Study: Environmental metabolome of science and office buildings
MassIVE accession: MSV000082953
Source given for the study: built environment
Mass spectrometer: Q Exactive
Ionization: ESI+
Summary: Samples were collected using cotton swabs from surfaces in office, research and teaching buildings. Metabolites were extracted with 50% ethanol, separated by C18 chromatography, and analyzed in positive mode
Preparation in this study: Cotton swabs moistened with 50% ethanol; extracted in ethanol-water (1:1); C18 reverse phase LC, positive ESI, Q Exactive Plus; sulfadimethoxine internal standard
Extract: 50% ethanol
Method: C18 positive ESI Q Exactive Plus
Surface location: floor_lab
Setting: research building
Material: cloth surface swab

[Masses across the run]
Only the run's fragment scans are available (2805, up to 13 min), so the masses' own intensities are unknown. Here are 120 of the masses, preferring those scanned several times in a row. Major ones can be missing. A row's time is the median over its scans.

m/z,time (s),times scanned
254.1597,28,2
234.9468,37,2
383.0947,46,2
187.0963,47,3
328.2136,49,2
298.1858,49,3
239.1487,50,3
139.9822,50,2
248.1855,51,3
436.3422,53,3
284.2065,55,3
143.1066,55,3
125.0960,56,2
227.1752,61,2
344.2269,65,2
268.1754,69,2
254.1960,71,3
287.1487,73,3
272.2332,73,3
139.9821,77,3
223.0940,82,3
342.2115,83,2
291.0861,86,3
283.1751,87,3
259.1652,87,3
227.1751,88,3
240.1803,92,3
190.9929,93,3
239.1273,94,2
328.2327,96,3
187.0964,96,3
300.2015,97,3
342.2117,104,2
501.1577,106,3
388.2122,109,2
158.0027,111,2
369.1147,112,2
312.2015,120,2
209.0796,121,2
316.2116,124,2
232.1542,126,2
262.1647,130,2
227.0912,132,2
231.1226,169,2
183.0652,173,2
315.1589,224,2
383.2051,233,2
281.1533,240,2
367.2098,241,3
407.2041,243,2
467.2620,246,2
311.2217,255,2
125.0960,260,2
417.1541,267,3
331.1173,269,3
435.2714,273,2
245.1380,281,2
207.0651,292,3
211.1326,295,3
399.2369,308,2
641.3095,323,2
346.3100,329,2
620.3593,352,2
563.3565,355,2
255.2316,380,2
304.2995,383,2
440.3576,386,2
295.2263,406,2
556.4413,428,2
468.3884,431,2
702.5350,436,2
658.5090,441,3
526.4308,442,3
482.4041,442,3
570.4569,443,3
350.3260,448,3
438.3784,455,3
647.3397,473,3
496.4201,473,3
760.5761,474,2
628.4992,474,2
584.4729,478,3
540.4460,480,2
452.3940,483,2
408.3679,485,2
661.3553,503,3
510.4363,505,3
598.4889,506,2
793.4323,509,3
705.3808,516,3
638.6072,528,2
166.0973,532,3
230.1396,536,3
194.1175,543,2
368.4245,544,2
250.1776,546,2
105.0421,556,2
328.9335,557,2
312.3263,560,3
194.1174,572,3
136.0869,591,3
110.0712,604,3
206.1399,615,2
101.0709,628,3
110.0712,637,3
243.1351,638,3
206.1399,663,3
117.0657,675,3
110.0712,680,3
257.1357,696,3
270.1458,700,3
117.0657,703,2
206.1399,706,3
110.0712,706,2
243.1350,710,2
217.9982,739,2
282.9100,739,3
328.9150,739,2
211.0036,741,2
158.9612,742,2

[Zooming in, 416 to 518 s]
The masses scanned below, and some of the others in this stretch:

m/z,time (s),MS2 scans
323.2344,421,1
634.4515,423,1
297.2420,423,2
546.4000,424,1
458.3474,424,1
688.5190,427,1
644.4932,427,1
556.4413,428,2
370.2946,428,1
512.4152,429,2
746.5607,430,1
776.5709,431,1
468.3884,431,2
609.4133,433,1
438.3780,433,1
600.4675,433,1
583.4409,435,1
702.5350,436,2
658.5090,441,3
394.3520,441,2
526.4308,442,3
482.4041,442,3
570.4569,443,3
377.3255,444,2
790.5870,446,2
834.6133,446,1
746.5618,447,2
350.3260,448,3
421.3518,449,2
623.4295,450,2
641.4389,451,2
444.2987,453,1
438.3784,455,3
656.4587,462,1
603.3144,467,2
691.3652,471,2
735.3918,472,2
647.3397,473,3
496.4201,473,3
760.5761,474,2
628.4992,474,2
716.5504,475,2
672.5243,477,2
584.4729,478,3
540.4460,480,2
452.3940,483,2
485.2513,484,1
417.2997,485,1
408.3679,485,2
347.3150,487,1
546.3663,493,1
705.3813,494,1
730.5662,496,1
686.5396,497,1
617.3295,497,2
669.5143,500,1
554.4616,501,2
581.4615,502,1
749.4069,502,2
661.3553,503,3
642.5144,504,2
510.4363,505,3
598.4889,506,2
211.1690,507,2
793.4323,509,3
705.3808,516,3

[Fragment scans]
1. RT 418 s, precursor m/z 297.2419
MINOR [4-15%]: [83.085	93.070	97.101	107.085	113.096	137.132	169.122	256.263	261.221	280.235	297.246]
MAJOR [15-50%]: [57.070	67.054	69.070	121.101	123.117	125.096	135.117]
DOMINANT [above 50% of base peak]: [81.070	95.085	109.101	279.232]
Composition C18H33O3+; not identified further.
Peak formulas, by exact mass:
  57.070: C4H9+
  67.054: C5H7+
  69.070: C5H9+
  81.070: C6H9+
  83.085: C6H11+
  93.070: C7H9+
  95.085: C7H11+
  97.101: C7H13+
  107.085: C8H11+ (loss of C10H22O3)
  109.101: C8H13+ (loss of C10H20O3)
  113.096: C7H13O+ (loss of C11H20O2)
  121.101: C9H13+ (loss of C9H20O3)
  123.117: C9H15+ (loss of C9H18O3)
  125.096: C8H13O+ (loss of C10H20O2)
  135.117: C10H15+ (loss of C8H18O3)
  137.132: C10H17+ (loss of C8H16O3)
  169.122: C10H17O2+ (loss of C8H16O)
  261.221: C18H29O+ (loss of 2 H2O)
  279.232: C18H31O2+ (loss of H2O)

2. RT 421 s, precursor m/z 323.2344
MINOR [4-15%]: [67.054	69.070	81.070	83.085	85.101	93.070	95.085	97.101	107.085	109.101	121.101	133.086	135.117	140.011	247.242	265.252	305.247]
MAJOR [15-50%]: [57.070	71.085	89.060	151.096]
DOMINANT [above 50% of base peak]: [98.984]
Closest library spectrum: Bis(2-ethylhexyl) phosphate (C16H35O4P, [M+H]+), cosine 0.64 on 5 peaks; too weak to name it. Tentative formulas, best first: C16H36O4P+, score 0.18. Small ions: 133.086 C6H13O3+, 121.101 C9H13+, 109.101 C8H13+, 97.101 C7H13+, 95.085 C7H11+, 93.070 C7H9+, 89.060 C4H9O2+, 85.101 C6H13+, 83.085 C6H11+, 81.070 C6H9+, 71.085 C5H11+, 69.070 C5H9+, 57.070 C4H9+. Commonly read as 89.060 (polyethylene glycol unit), though other structures fit.

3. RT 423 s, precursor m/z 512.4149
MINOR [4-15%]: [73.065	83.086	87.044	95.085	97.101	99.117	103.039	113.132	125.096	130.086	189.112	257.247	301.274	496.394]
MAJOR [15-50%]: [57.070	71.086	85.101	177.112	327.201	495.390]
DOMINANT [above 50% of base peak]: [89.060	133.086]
Composition C26H58NO8+; not identified further.
Peak formulas, by exact mass:
  57.070: C4H9+
  71.086: C5H11+
  73.065: C4H9O+
  83.086: C6H11+
  85.101: C6H13+
  87.044: C4H7O2+
  89.060: C4H9O2+
  95.085: C7H11+
  97.101: C7H13+
  99.117: C7H15+
  103.039: C4H7O3+
  113.132: C8H17+
  125.096: C8H13O+
  133.086: C6H13O3+
  177.112: C8H17O4+
  189.112: C9H17O4+
  257.247: C16H33O2+
  327.201: C14H31O8+ (loss of C12H27N)
  495.390: C26H55O8+ (loss of NH3)

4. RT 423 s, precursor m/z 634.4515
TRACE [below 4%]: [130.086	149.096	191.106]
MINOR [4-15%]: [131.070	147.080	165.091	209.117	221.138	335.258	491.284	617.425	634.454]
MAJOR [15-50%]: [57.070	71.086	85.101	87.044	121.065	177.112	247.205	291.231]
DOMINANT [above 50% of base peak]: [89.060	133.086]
[M+NH4]+, C33H60O10, CCCCCCCCCc1ccc(OCCOCCOCCOCCOCCOCCOCCOCCOCCO)cc1, Nonoxynol-9 [level 2] A positional isomer or stereoisomer could give the same spectrum.
Peak formulas, by exact mass:
  57.070: C4H9+
  71.086: C5H11+
  85.101: C6H13+
  87.044: C4H7O2+
  89.060: C4H9O2+
  121.065: C8H9O+
  131.070: C6H11O3+
  133.086: C6H13O3+
  147.080: C10H11O+
  149.096: C10H13O+
  165.091: C10H13O2+
  177.112: C8H17O4+
  191.106: C12H15O2+
  209.117: C12H17O3+
  221.138: C10H21O5+
  247.205: C17H27O+
  291.231: C19H31O2+
  335.258: C21H35O3+
  491.284: C24H43O10+ (loss of C9H21N)
  617.425: C33H61O10+ (loss of NH3)
  634.454: precursor

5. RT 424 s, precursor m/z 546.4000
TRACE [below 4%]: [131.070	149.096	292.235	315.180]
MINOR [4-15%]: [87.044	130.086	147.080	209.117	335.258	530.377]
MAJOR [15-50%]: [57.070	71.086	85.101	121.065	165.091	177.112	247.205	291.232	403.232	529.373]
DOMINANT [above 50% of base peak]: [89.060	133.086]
Composition C29H56NO8+; not identified further.
Peak formulas, by exact mass:
  57.070: C4H9+
  71.086: C5H11+
  85.101: C6H13+
  87.044: C4H7O2+
  121.065: C8H9O+
  147.080: C10H11O+
  165.091: C10H13O2+
  209.117: C12H17O3+
  247.205: C17H27O+
  291.232: C19H31O2+
  403.232: C20H35O8+ (loss of C9H21N)
  529.373: C29H53O8+ (loss of NH3)

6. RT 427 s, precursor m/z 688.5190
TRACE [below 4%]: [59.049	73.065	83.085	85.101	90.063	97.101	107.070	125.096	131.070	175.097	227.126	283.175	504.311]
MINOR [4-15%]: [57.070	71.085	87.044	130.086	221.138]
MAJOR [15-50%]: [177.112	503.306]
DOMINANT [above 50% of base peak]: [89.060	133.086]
Tentative composition C34H74NO12+.
Peak formulas, by exact mass:
  57.070: C4H9+
  71.085: C5H11+
  87.044: C4H7O2+
  89.060: C4H9O2+
  133.086: C6H13O3+
  177.112: C8H17O4+
  221.138: C10H21O5+
  503.306: C22H47O12+ (loss of C12H27N)

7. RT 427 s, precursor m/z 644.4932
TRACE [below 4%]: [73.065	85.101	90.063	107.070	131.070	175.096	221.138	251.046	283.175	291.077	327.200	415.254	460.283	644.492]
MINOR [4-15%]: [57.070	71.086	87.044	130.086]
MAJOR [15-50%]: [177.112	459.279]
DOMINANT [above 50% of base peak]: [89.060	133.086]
Composition C32H70NO11+; not identified further. Likely class: Organooxygen compounds.
Peak formulas, by exact mass:
  57.070: C4H9+
  71.086: C5H11+
  87.044: C4H7O2+
  89.060: C4H9O2+
  133.086: C6H13O3+
  177.112: C8H17O4+
  459.279: C20H43O11+ (loss of C12H27N)
  644.492: precursor

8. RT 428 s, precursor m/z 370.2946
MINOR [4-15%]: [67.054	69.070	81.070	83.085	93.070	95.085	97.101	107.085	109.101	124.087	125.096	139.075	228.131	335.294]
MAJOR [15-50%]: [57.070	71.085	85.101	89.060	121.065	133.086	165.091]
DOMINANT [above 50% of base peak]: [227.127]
Likely formula C21H36O4 ([M+NH4]+, ion C21H40NO4+).
Peak formulas, by exact mass:
  57.070: C4H9+
  67.054: C5H7+
  69.070: C5H9+
  71.085: C5H11+
  81.070: C6H9+
  83.085: C6H11+
  85.101: C6H13+
  93.070: C7H9+
  95.085: C7H11+
  97.101: C7H13+
  107.085: C8H11+
  109.101: C8H13+
  121.065: C8H9O+
  125.096: C8H13O+
  139.075: C8H11O2+
  165.091: C10H13O2+
  227.127: C12H19O4+ (loss of C9H21N)

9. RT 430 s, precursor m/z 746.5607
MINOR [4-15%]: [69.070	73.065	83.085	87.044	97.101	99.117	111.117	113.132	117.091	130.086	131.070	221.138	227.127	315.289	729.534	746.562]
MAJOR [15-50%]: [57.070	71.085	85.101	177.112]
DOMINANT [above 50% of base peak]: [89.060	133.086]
Likely formula C37H76O13 ([M+NH4]+, ion C37H80NO13+).
Peak formulas, by exact mass:
  57.070: C4H9+
  69.070: C5H9+
  71.085: C5H11+
  73.065: C4H9O+
  83.085: C6H11+
  85.101: C6H13+
  87.044: C4H7O2+
  89.060: C4H9O2+
  97.101: C7H13+
  99.117: C7H15+
  111.117: C8H15+
  113.132: C8H17+
  117.091: C6H13O2+
  131.070: C6H11O3+
  133.086: C6H13O3+
  177.112: C8H17O4+
  221.138: C10H21O5+
  227.127: C12H19O4+
  315.289: C19H39O3+
  729.534: C37H77O13+ (loss of NH3)
  746.562: precursor

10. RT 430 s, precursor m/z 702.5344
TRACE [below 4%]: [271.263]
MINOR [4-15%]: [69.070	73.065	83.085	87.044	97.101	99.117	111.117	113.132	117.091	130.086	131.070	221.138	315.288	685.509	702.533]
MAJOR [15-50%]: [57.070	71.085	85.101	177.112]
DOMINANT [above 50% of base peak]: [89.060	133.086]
Likely formula C35H72O12 ([M+NH4]+, ion C35H76NO12+).
Peak formulas, by exact mass:
  57.070: C4H9+
  69.070: C5H9+
  71.085: C5H11+
  73.065: C4H9O+
  83.085: C6H11+
  85.101: C6H13+
  87.044: C4H7O2+
  89.060: C4H9O2+
  97.101: C7H13+
  99.117: C7H15+
  111.117: C8H15+
  113.132: C8H17+
  117.091: C6H13O2+
  131.070: C6H11O3+
  133.086: C6H13O3+
  177.112: C8H17O4+
  221.138: C10H21O5+
  315.288: C19H39O3+
  685.509: C35H73O12+ (loss of NH3)
  702.533: precursor

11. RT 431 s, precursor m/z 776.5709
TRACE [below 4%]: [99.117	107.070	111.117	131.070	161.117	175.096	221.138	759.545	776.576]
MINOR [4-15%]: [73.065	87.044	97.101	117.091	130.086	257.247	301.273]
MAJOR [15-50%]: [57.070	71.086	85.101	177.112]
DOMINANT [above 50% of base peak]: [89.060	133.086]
Likely formula C38H78O14 ([M+NH4]+, ion C38H82NO14+).
Peak formulas, by exact mass:
  57.070: C4H9+
  71.086: C5H11+
  73.065: C4H9O+
  85.101: C6H13+
  87.044: C4H7O2+
  89.060: C4H9O2+
  97.101: C7H13+
  117.091: C6H13O2+
  133.086: C6H13O3+
  177.112: C8H17O4+
  257.247: C16H33O2+
  301.273: C18H37O3+
  776.576: precursor
Structure candidates for C38H78O14 [M+NH4]+, most likely first:
  CCCCCCCCCCCCOCCOCCOCCOCCOCCOCCOCCOCCOCCOCCOCCOCCOCCO 47%
  none of these 53%

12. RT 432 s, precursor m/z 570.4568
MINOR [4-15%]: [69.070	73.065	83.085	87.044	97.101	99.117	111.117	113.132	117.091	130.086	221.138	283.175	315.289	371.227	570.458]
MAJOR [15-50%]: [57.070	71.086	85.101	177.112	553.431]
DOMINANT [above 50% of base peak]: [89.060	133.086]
Composition C29H64NO9+; not identified further. Likely class: Organooxygen compounds.
Peak formulas, by exact mass:
  57.070: C4H9+
  69.070: C5H9+
  71.086: C5H11+
  73.065: C4H9O+
  83.085: C6H11+
  85.101: C6H13+
  87.044: C4H7O2+
  89.060: C4H9O2+
  97.101: C7H13+
  99.117: C7H15+
  111.117: C8H15+
  113.132: C8H17+
  117.091: C6H13O2+
  133.086: C6H13O3+
  177.112: C8H17O4+
  221.138: C10H21O5+
  283.175: C12H27O7+
  371.227: C16H35O9+ (loss of C13H29N)
  553.431: C29H61O9+ (loss of NH3)
  570.458: precursor

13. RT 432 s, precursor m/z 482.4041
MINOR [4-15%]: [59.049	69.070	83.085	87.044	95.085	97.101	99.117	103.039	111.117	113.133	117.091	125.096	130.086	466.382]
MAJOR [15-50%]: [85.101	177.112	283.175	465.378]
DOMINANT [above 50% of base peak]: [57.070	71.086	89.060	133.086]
Likely formula C25H52O7 ([M+NH4]+, ion C25H56NO7+).
Peak formulas, by exact mass:
  57.070: C4H9+
  59.049: C3H7O+
  69.070: C5H9+
  71.086: C5H11+
  83.085: C6H11+
  85.101: C6H13+
  87.044: C4H7O2+
  95.085: C7H11+
  97.101: C7H13+
  99.117: C7H15+
  103.039: C4H7O3+
  111.117: C8H15+
  113.133: C8H17+
  117.091: C6H13O2+
  125.096: C8H13O+
  283.175: C12H27O7+ (loss of C13H29N)
  465.378: C25H53O7+ (loss of NH3)

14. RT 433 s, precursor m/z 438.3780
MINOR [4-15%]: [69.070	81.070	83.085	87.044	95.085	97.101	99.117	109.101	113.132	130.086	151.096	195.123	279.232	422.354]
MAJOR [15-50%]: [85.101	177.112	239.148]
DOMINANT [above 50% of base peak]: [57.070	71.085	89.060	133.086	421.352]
Likely formula C23H48O6 ([M+NH4]+, ion C23H52NO6+). Likely class: Organooxygen compounds.
Peak formulas, by exact mass:
  57.070: C4H9+
  69.070: C5H9+
  71.085: C5H11+
  81.070: C6H9+
  83.085: C6H11+
  85.101: C6H13+
  87.044: C4H7O2+
  95.085: C7H11+
  97.101: C7H13+
  99.117: C7H15+
  109.101: C8H13+
  113.132: C8H17+
  151.096: C6H15O4+
  195.123: C8H19O5+
  239.148: C10H23O6+ (loss of C13H29N)
  421.352: C23H49O6+ (loss of NH3)

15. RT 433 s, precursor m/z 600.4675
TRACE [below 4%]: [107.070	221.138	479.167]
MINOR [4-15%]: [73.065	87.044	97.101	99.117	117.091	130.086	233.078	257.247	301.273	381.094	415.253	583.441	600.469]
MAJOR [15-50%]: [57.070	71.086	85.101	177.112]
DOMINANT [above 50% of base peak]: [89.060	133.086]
Composition C30H66NO10+; not identified further.
Peak formulas, by exact mass:
  57.070: C4H9+
  71.086: C5H11+
  73.065: C4H9O+
  85.101: C6H13+
  87.044: C4H7O2+
  89.060: C4H9O2+
  97.101: C7H13+
  99.117: C7H15+
  117.091: C6H13O2+
  133.086: C6H13O3+
  177.112: C8H17O4+
  257.247: C16H33O2+
  301.273: C18H37O3+
  415.253: C18H39O10+ (loss of C12H27N)
  583.441: C30H63O10+ (loss of NH3)
  600.469: precursor

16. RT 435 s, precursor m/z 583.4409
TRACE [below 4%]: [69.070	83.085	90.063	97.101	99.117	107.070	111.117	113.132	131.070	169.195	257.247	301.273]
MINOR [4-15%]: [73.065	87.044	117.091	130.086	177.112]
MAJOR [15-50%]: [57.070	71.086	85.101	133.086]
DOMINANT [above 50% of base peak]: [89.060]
Likely Polidocanol, CCCCCCCCCCCCOCCOCCOCCOCCOCCOCCOCCOCCOCCO or a close isomer (C30H62O10, [M+H]+).
Peak formulas, by exact mass:
  57.070: C4H9+
  71.086: C5H11+
  73.065: C4H9O+
  85.101: C6H13+
  87.044: C4H7O2+
  89.060: C4H9O2+
  117.091: C6H13O2+
  133.086: C6H13O3+
  177.112: C8H17O4+

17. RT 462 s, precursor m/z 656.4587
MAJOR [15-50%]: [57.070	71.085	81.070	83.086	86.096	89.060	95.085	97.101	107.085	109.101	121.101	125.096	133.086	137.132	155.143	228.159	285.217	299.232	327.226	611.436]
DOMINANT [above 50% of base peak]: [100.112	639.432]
Tentative composition C33H62N5O8+.
Peak formulas, by exact mass:
  57.070: C4H9+
  71.085: C5H11+
  81.070: C6H9+
  83.086: C6H11+
  86.096: C5H12N+
  95.085: C7H11+
  97.101: C7H13+
  100.112: C6H14N+
  107.085: C8H11+
  109.101: C8H13+
  121.101: C9H13+
  125.096: C8H13O+
  137.132: C10H17+
  155.143: C10H19O+
  228.159: C12H22NO3+
  285.217: C15H29N2O3+
  611.436: C32H59N4O7+ (loss of CH3NO)
  639.432: C33H59N4O8+ (loss of NH3)
Structure candidates for C33H58N4O8 [M+NH4]+, most likely first:
  CC(C)CC1NC(=O)C(C(C)C)NC(=O)CC(C)COC(=O)C(CC(C)C)N(C)C(=O)C(C(C)C)NC(=O)C(C(C)C)OC1=O 38%
  Sporidesmolide-I, CC(C)CC1N=C(O)C(C(C)C)N=C(O)C(C(C)C)OC(=O)C(CC(C)C)N(C)C(=O)C(C(C)C)N=C(O)C(C(C)C)OC1=O 5%
  none of these 57%

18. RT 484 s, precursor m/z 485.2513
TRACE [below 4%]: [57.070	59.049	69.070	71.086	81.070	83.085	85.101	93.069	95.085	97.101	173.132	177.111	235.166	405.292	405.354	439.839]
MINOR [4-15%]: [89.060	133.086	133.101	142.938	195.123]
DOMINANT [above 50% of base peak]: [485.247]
Small ions: 133.101 C10H13+, 133.086 C6H13O3+, 97.101 C7H13+, 95.085 C7H11+, 89.060 C4H9O2+, 85.101 C6H13+, 83.085 C6H11+, 81.070 C6H9+, 71.086 C5H11+, 69.070 C5H9+, 59.049 C3H7O+, 57.070 C4H9+. Commonly read as 133.086 (polyethylene glycol unit), 89.060 (polyethylene glycol unit), though other structures fit.

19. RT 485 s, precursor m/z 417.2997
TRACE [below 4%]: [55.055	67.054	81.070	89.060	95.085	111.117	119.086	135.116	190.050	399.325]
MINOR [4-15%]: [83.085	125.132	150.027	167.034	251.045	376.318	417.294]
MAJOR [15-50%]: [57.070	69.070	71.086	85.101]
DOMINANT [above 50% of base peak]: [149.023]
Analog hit: a known compound | C=CC(C)(C)OC(=O)CC(C)C1CCC2C3CCC4CC(O)CCC4(C)C3CC(O)C12C | [M+H]+ | delta -30.0470 | -C2H6. Ion C26H41O4+, neutral C26H40O4. Treat the relationship as a lead only.
Peak formulas, by exact mass:
  55.055: C4H7+
  57.070: C4H9+
  69.070: C5H9+
  71.086: C5H11+
  85.101: C6H13+
  111.117: C8H15+
  149.023: C8H5O3+
  167.034: C8H7O4+

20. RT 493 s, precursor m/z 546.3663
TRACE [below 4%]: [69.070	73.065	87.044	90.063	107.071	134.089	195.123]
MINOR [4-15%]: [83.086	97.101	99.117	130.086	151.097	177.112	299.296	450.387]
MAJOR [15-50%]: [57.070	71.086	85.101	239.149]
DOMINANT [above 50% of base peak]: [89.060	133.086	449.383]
Likely formula C25H52O9S ([M+NH4]+, ion C25H56NO9S+). Likely class: Organic sulfuric acids and derivatives.
Peak formulas, by exact mass:
  57.070: C4H9+
  71.086: C5H11+
  83.086: C6H11+
  85.101: C6H13+
  89.060: C4H9O2+
  97.101: C7H13+
  99.117: C7H15+
  133.086: C6H13O3+
  151.097: C6H15O4+
  177.112: C8H17O4+
  239.149: C10H23O6+
  449.383: C25H53O6+ (loss of H3NO3S)
Structure candidates for C25H52O9S [M+NH4]+, most likely first:
  CCCCCCCCCCCCCCCOCCOCCOCCOCCOCCOS(=O)(=O)O 47%
  none of these 53%

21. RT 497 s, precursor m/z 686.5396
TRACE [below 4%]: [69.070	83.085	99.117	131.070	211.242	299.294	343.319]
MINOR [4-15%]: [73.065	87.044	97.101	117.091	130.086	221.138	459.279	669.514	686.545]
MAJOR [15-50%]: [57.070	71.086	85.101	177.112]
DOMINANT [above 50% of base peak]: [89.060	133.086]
[M+NH4]+ of C35H72O11; a weak lead is CCCCCCCCCCCCCCCOCCOCCOCCOCCOCCOCCOCCOCCOCCOCCO or something close to it.
Peak formulas, by exact mass:
  57.070: C4H9+
  71.086: C5H11+
  73.065: C4H9O+
  85.101: C6H13+
  87.044: C4H7O2+
  89.060: C4H9O2+
  97.101: C7H13+
  117.091: C6H13O2+
  133.086: C6H13O3+
  177.112: C8H17O4+
  221.138: C10H21O5+
  459.279: C20H43O11+
  669.514: C35H73O11+ (loss of NH3)
  686.545: precursor
Structure candidates for C35H72O11 [M+NH4]+, most likely first:
  CCCCCCCCCCCCCCCOCCOCCOCCOCCOCCOCCOCCOCCOCCOCCO 40%
  none of these 60%

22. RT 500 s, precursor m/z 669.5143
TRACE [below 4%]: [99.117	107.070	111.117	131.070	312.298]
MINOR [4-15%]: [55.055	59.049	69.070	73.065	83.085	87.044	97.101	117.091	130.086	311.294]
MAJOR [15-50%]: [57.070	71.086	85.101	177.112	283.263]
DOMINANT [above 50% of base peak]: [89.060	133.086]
Appears at about the same time as scan 21, and the two masses fit one molecule, C35H72O11, as [M+NH4]+ there and [M+H]+ here. That would make the ion C35H73O11+.
Peak formulas, by exact mass:
  55.055: C4H7+
  57.070: C4H9+
  59.049: C3H7O+
  69.070: C5H9+
  71.086: C5H11+
  73.065: C4H9O+
  83.085: C6H11+
  85.101: C6H13+
  87.044: C4H7O2+
  89.060: C4H9O2+
  97.101: C7H13+
  117.091: C6H13O2+
  133.086: C6H13O3+
  177.112: C8H17O4+
  283.263: C18H35O2+
  311.294: C20H39O2+

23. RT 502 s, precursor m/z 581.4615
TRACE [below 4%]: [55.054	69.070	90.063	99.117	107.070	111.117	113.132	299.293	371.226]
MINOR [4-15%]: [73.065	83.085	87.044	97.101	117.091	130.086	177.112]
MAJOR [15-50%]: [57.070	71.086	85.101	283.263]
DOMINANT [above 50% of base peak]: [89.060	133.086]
Composition C31H65O9+; not identified further.
Peak formulas, by exact mass:
  57.070: C4H9+
  71.086: C5H11+
  73.065: C4H9O+
  83.085: C6H11+
  85.101: C6H13+
  87.044: C4H7O2+
  97.101: C7H13+
  117.091: C6H13O2+
  283.263: C18H35O2+

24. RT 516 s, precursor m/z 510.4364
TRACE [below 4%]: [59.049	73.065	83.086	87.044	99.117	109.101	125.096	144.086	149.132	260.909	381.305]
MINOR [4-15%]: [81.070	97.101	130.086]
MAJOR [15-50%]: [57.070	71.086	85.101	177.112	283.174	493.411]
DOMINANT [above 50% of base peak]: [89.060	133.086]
[M+NH4]+ of C27H56O7; a weak lead is CCCCCCCCCCCCCCCOCCOCCOCCOCCOCCOCCO or something close to it. Likely class: Organooxygen compounds.
Peak formulas, by exact mass:
  57.070: C4H9+
  71.086: C5H11+
  81.070: C6H9+
  85.101: C6H13+
  97.101: C7H13+
  283.174: C12H27O7+
  493.411: C27H57O7+ (loss of NH3)

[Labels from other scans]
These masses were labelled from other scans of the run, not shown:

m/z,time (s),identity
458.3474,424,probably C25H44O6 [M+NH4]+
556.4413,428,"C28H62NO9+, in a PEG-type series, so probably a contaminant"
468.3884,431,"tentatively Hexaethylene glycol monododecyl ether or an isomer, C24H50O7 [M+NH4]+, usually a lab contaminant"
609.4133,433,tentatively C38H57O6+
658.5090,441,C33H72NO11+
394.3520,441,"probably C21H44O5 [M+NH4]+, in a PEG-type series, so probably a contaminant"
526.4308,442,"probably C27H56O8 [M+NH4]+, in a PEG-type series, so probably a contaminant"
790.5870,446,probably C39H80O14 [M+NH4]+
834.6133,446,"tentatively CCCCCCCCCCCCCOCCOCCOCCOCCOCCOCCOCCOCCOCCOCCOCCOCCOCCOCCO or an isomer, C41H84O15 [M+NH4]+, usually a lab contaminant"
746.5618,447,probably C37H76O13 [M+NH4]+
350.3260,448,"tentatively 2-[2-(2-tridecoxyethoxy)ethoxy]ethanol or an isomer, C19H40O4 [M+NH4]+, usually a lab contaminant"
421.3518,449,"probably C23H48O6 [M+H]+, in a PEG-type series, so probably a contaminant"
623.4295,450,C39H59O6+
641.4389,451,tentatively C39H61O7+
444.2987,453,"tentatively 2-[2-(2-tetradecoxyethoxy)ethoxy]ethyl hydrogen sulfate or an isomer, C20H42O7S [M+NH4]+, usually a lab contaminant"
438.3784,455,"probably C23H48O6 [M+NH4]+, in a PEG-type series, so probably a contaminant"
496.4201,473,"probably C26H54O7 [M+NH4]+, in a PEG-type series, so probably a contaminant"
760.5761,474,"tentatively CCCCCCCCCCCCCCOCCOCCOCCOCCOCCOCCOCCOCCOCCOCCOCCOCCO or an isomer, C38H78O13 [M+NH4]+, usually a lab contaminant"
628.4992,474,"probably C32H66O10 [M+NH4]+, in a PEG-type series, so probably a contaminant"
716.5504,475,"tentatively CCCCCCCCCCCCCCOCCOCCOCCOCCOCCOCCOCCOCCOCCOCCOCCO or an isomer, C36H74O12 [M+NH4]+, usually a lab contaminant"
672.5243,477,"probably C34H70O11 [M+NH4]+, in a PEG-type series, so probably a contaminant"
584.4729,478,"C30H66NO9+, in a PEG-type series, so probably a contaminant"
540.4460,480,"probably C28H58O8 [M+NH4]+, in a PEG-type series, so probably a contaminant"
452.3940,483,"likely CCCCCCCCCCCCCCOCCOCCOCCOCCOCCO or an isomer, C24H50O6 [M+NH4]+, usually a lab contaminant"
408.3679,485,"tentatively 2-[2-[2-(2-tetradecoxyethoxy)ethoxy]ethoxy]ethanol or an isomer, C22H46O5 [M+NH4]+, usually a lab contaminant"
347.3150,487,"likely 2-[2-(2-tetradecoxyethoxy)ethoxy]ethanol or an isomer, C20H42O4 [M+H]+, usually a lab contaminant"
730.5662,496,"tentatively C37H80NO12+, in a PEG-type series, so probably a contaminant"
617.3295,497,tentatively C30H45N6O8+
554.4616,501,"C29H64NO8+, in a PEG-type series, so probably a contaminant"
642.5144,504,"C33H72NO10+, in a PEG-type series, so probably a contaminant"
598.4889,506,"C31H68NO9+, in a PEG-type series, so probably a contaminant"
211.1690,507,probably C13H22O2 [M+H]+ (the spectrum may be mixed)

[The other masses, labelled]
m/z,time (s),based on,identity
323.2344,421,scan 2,no label
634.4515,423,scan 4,"putatively Nonoxynol-9, C33H60O10 [M+NH4]+, usually a lab contaminant"
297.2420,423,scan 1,C18H33O3+
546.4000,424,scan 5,C29H56NO8+
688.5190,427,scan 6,"tentatively C34H74NO12+, in a PEG-type series, so probably a contaminant"
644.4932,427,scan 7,"C32H70NO11+, in a PEG-type series, so probably a contaminant"
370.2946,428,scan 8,probably C21H36O4 [M+NH4]+
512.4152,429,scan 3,"C26H58NO8+, in a PEG-type series, so probably a contaminant"
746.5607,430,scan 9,probably C37H76O13 [M+NH4]+
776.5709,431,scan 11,"probably C38H78O14 [M+NH4]+, in a PEG-type series, so probably a contaminant"
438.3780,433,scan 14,"probably C23H48O6 [M+NH4]+, in a PEG-type series, so probably a contaminant"
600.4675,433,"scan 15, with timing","probably [M+NH4]+ of the molecule that gives 583.4409 (likely Polidocanol or an isomer), usually a lab contaminant"
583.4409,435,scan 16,"likely Polidocanol or an isomer, C30H62O10 [M+H]+, usually a lab contaminant"
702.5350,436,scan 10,probably C35H72O12 [M+NH4]+
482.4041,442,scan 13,"probably C25H52O7 [M+NH4]+, in a PEG-type series, so probably a contaminant"
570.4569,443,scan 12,"C29H64NO9+, in a PEG-type series, so probably a contaminant"
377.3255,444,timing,"probably [M+H]+ of the molecule that gives 394.3520 (C21H44O5), in a PEG-type series, so probably a contaminant"
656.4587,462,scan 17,tentatively C33H62N5O8+
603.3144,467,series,"probably an ethoxylated polymer, in a series with steps of C2H4O"
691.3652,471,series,"probably an ethoxylated polymer, in a series with steps of C2H4O"
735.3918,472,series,"probably an ethoxylated polymer, in a series with steps of C2H4O"
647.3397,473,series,"probably an ethoxylated polymer, in a series with steps of C2H4O"
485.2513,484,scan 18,no label
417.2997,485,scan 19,probably C26H40O4 [M+H]+
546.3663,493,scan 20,probably C25H52O9S [M+NH4]+
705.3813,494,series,"probably an ethoxylated polymer, in a series with steps of C2H4O"
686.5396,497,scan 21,"tentatively CCCCCCCCCCCCCCCOCCOCCOCCOCCOCCOCCOCCOCCOCCOCCO or an isomer, C35H72O11 [M+NH4]+, usually a lab contaminant"
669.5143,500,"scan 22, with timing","probably [M+H]+ of the molecule that gives 686.5396 (C35H72O11), usually a lab contaminant"
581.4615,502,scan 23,"C31H65O9+, in a PEG-type series, so probably a contaminant"
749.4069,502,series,"probably an ethoxylated polymer, in a series with steps of C2H4O"
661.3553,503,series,"probably an ethoxylated polymer, in a series with steps of C2H4O"
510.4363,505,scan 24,"tentatively CCCCCCCCCCCCCCCOCCOCCOCCOCCOCCOCCO or an isomer, C27H56O7 [M+NH4]+, usually a lab contaminant"
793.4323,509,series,"probably an ethoxylated polymer, in a series with steps of C2H4O"
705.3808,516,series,"probably an ethoxylated polymer, in a series with steps of C2H4O"

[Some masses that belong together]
- At 435 s, 2 masses probably come from one molecule, likely Polidocanol or an isomer (C30H62O10), usually a lab contaminant: 583.4409 [M+H]+ and 600.4675 [M+NH4]+.
- At 441 s, 2 masses probably come from one molecule, C21H44O5, in a PEG-type series, so probably a contaminant: 394.3520 [M+NH4]+ and 377.3255 [M+H]+.
- At 497 s, 2 masses probably come from one molecule, tentatively CCCCCCCCCCCCCCCOCCOCCOCCOCCOCCOCCOCCOCCOCCOCCO or an isomer (C35H72O11), usually a lab contaminant: 686.5396 [M+NH4]+ and 669.5143 [M+H]+.